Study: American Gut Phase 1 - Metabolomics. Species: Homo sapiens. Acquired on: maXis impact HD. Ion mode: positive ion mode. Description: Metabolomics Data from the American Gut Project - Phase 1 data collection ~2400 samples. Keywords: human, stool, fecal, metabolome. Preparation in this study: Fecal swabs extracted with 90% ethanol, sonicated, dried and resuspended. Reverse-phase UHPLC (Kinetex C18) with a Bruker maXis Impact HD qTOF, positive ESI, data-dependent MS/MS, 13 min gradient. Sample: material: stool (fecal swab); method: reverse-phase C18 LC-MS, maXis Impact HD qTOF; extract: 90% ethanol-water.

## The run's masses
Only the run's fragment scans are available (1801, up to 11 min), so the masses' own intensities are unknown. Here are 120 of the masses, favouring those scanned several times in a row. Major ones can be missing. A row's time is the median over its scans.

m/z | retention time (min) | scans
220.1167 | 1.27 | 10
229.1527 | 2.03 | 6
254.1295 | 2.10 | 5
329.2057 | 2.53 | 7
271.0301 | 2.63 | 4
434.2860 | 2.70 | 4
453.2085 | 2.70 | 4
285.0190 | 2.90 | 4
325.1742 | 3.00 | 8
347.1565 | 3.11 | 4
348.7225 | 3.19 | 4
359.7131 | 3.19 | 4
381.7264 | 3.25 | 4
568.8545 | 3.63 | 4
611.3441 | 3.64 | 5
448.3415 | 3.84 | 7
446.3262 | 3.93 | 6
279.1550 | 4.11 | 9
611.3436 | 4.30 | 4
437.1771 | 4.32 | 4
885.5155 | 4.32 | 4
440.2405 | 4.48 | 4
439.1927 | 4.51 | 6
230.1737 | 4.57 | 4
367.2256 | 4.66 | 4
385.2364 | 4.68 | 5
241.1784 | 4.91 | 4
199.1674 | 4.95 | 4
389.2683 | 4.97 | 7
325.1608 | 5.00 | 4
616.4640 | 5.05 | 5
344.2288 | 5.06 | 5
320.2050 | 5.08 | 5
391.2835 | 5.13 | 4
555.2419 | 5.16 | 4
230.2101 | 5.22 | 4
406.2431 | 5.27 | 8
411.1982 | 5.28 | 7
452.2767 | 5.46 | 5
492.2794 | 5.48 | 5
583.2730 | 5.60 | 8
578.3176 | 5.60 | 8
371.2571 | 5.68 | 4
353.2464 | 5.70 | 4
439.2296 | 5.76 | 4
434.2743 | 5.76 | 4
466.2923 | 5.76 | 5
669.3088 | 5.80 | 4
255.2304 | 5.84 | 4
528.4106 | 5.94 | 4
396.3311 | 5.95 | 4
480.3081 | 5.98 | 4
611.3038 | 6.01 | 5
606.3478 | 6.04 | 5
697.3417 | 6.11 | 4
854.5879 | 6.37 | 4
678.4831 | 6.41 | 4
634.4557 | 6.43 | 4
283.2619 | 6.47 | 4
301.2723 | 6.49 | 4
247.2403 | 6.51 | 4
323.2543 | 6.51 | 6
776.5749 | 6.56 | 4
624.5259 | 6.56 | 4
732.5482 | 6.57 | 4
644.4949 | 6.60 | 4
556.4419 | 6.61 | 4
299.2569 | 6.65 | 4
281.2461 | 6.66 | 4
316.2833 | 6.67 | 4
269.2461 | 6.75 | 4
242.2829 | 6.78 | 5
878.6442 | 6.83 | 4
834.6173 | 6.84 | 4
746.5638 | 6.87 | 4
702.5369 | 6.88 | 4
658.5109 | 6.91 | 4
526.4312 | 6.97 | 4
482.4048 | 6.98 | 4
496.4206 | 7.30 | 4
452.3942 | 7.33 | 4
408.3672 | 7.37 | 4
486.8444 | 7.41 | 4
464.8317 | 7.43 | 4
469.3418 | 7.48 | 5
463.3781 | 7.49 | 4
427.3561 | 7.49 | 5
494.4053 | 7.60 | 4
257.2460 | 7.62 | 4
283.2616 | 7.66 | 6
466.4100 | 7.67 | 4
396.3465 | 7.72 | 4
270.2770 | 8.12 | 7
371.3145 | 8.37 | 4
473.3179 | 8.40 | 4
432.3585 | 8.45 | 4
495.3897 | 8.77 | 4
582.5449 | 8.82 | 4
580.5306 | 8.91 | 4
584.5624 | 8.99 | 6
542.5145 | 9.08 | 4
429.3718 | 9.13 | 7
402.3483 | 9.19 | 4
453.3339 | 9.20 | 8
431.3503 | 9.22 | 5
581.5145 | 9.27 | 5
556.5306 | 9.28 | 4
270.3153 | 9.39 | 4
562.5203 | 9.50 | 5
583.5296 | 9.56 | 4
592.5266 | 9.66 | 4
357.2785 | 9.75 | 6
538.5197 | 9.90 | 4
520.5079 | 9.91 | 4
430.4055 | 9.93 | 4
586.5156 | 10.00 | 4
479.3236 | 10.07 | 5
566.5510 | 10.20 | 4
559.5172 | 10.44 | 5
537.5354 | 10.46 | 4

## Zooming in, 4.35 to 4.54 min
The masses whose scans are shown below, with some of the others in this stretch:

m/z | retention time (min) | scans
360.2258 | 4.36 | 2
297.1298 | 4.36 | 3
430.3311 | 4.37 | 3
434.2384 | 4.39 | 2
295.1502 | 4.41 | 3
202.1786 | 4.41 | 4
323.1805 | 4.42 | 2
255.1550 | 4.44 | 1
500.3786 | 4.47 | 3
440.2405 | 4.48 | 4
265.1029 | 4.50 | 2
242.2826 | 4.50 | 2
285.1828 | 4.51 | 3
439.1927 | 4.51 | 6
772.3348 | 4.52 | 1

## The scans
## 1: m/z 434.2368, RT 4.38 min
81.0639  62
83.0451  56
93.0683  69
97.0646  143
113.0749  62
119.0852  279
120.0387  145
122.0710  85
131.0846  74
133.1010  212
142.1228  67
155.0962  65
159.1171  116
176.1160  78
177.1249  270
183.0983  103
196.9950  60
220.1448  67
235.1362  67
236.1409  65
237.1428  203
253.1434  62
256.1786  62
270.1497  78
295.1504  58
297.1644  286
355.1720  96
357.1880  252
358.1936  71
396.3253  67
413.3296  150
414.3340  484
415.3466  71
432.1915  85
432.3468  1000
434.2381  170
Ion formula probably C20H36NO9+. A better scan would help confirm this.

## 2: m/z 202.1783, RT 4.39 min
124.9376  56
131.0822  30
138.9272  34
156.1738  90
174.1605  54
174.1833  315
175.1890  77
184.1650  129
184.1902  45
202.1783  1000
Ion C11H24NO2+, likely [M+H]+ of C11H23NO2; structure open. A better scan would help confirm this.
Peak formulas, by exact mass:
- 156.1738 C10H22N+ (CH2O2 lost)
- 174.1833 C10H24NO+ (CO lost)
- 202.1783 C11H24NO2+ (precursor)
Ranked candidates for C11H23NO2 [M+H]+:
- 11-aminoundecanoicacid, NCCCCCCCCCCC(=O)O (0.31)
- something else (0.69)

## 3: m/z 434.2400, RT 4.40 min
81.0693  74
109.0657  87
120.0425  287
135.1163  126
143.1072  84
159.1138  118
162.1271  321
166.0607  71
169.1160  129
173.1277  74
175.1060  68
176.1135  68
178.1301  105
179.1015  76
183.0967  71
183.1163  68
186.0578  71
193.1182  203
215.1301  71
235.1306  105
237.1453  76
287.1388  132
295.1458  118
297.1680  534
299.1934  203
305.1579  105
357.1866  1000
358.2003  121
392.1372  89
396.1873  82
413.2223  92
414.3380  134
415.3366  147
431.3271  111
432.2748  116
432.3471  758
Ion formula probably C20H36NO9+. A better scan would help confirm this.
Peak formulas, by exact mass:
- 81.0693 C6H9+
- 135.1163 C10H15+
- 159.1138 C12H15+
- 162.1271 C11H16N+
- 183.1163 C14H15+
- 186.0578 C4H12NO7+
- 235.1306 C14H19O3+
- 237.1453 C14H21O3+ (C6H15NO6 lost)
- 297.1680 C16H25O5+ (C4H11NO4 lost)
- 305.1579 C14H25O7+ (C6H11NO2 lost)
- 357.1866 C18H29O7+ (C2H7NO2 lost)
- 358.2003 C14H32NO9+ (C6H4 lost)

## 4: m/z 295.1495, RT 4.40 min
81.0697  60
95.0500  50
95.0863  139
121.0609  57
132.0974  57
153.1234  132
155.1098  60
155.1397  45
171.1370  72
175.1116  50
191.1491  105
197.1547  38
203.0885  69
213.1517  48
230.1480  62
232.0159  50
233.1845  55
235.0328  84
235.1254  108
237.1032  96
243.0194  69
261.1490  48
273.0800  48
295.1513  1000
Ion formula probably C14H24NaO5+. A better scan would help confirm this.

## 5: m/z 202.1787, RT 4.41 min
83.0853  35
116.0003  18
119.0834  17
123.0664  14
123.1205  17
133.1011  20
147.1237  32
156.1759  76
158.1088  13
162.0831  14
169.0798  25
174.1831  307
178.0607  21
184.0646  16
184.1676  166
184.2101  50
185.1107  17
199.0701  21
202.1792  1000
Ion C11H24NO2+, likely [M+H]+ of C11H23NO2; structure open. A better scan would help confirm this.
Peak formulas, by exact mass:
- 83.0853 C6H11+ (C5H13NO2 lost)
- 174.1831 C10H24NO+ (CO lost)
- 184.1676 C11H22NO+ (H2O lost)
- 202.1792 C11H24NO2+ (precursor)

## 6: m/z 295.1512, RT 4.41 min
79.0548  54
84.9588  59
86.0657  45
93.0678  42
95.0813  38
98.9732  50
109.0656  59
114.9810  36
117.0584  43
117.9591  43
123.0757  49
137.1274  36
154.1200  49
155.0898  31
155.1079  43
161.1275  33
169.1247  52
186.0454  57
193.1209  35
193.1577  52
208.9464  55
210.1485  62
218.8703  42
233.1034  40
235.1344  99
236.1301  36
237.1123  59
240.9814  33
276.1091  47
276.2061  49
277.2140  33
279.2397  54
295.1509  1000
Ion formula C14H24NaO5+; adduct and structure open. A better scan would help confirm this.

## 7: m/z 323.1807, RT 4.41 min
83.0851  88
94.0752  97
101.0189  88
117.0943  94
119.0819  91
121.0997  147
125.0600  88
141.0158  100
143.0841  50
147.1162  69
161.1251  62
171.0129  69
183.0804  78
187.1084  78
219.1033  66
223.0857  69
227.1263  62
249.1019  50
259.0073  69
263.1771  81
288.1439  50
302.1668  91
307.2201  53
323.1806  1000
Ion formula probably C16H28NaO5+. This ion alone may not settle the call.
Peak formulas, by exact mass:
- 83.0851 C6H11+
- 101.0189 C2H6NaO3+
- 121.0997 C9H13+
- 125.0600 C7H9O2+ (C9H19NaO3 lost)
- 143.0841 C11H11+
- 147.1162 C11H15+
- 227.1263 C12H19O4+ (C4H9NaO lost)
- 323.1806 C16H28NaO5+ (precursor)

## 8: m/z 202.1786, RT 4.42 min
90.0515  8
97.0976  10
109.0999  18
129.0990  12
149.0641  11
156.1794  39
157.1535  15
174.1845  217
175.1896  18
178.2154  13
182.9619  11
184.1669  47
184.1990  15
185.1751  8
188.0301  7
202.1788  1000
Ion C11H24NO2+, likely [M+H]+ of C11H23NO2; structure open.
Peak formulas, by exact mass:
- 109.0999 C8H13+
- 174.1845 C10H24NO+ (CO lost)
- 184.1669 C11H22NO+ (H2O lost)
- 202.1788 C11H24NO2+ (precursor)

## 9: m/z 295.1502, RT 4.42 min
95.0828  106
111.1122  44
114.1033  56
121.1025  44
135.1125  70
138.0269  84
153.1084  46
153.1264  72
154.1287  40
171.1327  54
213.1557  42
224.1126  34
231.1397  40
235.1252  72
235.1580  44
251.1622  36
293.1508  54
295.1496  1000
Ion formula probably C14H24NaO5+. A better scan would help confirm this.

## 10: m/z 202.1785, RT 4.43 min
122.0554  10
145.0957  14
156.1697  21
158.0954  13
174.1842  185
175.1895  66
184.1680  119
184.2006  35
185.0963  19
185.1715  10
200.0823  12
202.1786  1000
Ion C11H24NO2+, likely [M+H]+ of C11H23NO2; structure open. A better scan would help confirm this.
Peak formulas, by exact mass:
- 174.1842 C10H24NO+ (CO lost)
- 184.1680 C11H22NO+ (H2O lost)
- 202.1786 C11H24NO2+ (precursor)

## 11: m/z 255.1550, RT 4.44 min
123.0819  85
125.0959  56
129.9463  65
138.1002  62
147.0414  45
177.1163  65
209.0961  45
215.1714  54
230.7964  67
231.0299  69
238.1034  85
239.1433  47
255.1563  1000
Ion formula probably C14H23O4+. A better scan would help confirm this.

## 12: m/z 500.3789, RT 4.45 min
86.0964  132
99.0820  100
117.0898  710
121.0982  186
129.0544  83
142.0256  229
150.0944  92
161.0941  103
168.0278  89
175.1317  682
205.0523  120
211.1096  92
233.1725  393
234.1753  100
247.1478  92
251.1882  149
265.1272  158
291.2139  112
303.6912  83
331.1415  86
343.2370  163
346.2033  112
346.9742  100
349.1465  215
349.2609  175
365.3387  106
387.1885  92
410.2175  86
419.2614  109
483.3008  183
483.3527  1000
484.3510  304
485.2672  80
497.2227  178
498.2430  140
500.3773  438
Likely PPG (8), CC(O)COC(C)COC(C)COC(C)COC(C)COC(C)COC(C)COC(C)CO or a close isomer (C24H50O9, [M+NH4]+). Class: Organooxygen compounds. A better scan would help confirm this.
Peak formulas, by exact mass:
- 117.0898 C6H13O2+
- 121.0982 C9H13+
- 129.0544 C6H9O3+
- 161.0941 C11H13O+
- 175.1317 C9H19O3+
- 211.1096 C15H15O+
- 233.1725 C12H25O4+
- 265.1272 C11H21O7+
- 483.3527 C24H51O9+ (NH3 lost)
- 500.3773 C24H54NO9+ (precursor)
Ranked candidates for C24H50O9 [M+NH4]+:
- PPG (8), CC(O)COC(C)COC(C)COC(C)COC(C)COC(C)COC(C)COC(C)CO (0.41)
- CC(O)COC(C)COC(C)COC(C)COCC(C)OCC(C)OCC(C)OCC(C)O (0.07)
- OCCCOCCCOCCCOCCCOCCCOCCCOCCCOCCCO (0.03)
- something else (0.49)

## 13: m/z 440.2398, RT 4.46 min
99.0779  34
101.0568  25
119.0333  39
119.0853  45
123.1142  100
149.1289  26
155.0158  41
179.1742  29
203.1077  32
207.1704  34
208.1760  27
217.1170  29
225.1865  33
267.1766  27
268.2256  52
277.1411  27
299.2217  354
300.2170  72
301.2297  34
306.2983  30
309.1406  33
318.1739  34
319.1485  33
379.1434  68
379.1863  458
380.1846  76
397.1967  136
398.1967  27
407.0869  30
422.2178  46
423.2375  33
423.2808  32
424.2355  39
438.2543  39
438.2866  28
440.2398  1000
Tentatively the lipid LPE 14:1;O (C19H38NO8P, [M+H]+). A better scan would help confirm this.
Peak formulas, by exact mass:
- 99.0779 C6H11O+
- 119.0333 C4H7O4+
- 119.0853 C9H11+
- 123.1142 C9H15+
- 207.1704 C14H23O+
- 268.2256 C16H30NO2+ (C3H9O6P lost)
- 277.1411 C16H21O4+
- 299.2217 C17H31O4+ (C2H8NO4P lost)
- 300.2170 C16H30NO4+ (C3H9O4P lost)
- 309.1406 C13H26O6P+ (C6H13NO2 lost)
- 319.1485 C11H28O8P+ (C8H11N lost)
- 379.1863 C17H32O7P+ (C2H7NO lost)
- 397.1967 C17H34O8P+ (C2H5N lost)
- 440.2398 C19H39NO8P+ (precursor)

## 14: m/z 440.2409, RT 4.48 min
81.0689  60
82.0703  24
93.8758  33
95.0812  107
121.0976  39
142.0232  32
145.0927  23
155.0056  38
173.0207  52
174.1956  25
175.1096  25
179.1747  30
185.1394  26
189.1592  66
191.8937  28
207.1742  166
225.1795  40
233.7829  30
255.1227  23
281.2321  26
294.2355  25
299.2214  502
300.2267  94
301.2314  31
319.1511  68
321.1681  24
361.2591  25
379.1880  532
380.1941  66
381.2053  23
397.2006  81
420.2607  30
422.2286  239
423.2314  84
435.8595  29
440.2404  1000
Ion formula probably C23H38NO5S+. A better scan would help confirm this.
Peak formulas, by exact mass:
- 81.0689 C6H9+
- 175.1096 C12H15O+
- 207.1742 C14H23O+
- 379.1880 C21H31O4S+ (C2H7NO lost)
- 381.2053 C21H33O4S+ (C2H5NO lost)
- 397.2006 C21H33O5S+ (C2H5N lost)
- 422.2286 C23H36NO4S+ (H2O lost)
- 440.2404 C23H38NO5S+ (precursor)

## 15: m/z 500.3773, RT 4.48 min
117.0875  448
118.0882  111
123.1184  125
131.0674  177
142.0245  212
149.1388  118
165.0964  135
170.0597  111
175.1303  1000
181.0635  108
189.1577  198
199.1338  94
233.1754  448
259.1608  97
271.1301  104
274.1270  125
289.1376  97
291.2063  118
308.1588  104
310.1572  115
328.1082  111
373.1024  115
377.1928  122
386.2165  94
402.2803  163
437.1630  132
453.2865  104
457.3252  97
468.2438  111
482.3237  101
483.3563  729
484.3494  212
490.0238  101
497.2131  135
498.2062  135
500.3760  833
Ion formula C24H54NO9+; adduct and structure open. A better scan would help confirm this.

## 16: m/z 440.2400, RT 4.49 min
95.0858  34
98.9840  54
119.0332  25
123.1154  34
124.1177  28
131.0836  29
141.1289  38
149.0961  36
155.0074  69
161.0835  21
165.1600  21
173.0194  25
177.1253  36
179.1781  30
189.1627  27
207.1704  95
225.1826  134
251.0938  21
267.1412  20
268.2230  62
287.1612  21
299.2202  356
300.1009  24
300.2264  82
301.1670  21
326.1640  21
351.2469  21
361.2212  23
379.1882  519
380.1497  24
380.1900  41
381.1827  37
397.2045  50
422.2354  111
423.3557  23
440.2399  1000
Ion formula probably C23H38NO5S+. A better scan would help confirm this.
Peak formulas, by exact mass:
- 95.0858 C7H11+
- 119.0332 C4H7O4+
- 123.1154 C9H15+
- 131.0836 C10H11+
- 149.0961 C10H13O+
- 177.1253 C12H17O+
- 179.1781 C13H23+
- 189.1627 C14H21+
- 207.1704 C14H23O+
- 225.1826 C14H25O2+
- 251.0938 C10H19O5S+ (C13H19N lost)
- 268.2230 C16H30NO2+ (C7H8O3S lost)
- 287.1612 C18H23O3+
- 299.2202 C17H31O4+ (C6H7NOS lost)
- 351.2469 C21H35O4+ (C2H3NOS lost)
- 379.1882 C21H31O4S+ (C2H7NO lost)
- 397.2045 C21H33O5S+ (C2H5N lost)
- 422.2354 C23H36NO4S+ (H2O lost)
- 440.2399 C23H38NO5S+ (precursor)

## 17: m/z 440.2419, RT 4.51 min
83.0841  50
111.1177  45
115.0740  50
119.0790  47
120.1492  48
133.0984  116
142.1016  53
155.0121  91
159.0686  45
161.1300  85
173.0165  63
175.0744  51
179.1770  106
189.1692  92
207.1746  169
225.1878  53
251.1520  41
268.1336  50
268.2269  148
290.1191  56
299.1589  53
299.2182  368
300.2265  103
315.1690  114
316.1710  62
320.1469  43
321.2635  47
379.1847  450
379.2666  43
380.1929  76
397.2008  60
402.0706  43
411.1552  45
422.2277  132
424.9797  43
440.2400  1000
Ion formula probably C23H38NO5S+. A better scan would help confirm this.
Peak formulas, by exact mass:
- 83.0841 C6H11+
- 115.0740 C6H11O2+
- 133.0984 C10H13+
- 161.1300 C12H17+
- 175.0744 C11H11O2+
- 179.1770 C13H23+
- 207.1746 C14H23O+
- 268.1336 C14H22NO2S+ (C9H16O3 lost)
- 268.2269 C16H30NO2+ (C7H8O3S lost)
- 299.2182 C17H31O4+ (C6H7NOS lost)
- 397.2008 C21H33O5S+ (C2H5N lost)
- 422.2277 C23H36NO4S+ (H2O lost)
- 440.2400 C23H38NO5S+ (precursor)

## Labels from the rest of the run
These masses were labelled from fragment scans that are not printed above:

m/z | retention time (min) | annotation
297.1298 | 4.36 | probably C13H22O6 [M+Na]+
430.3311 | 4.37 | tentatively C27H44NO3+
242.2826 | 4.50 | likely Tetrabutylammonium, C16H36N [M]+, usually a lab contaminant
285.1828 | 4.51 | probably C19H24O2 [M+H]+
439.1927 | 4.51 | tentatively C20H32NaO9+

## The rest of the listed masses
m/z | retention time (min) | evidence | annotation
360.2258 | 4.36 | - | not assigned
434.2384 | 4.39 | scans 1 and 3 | tentatively C20H36NO9+
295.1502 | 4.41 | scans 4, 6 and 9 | tentatively C14H24NaO5+
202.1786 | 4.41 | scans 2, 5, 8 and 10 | probably C11H23NO2 [M+H]+
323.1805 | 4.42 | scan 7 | tentatively C16H28NaO5+
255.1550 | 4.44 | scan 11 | tentatively C14H23O4+
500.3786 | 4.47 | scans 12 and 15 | likely PPG (8) or an isomer, C24H50O9 [M+NH4]+, usually a lab contaminant
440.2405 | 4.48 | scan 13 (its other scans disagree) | tentatively LPE 14:1;O, C19H38NO8P [M+H]+
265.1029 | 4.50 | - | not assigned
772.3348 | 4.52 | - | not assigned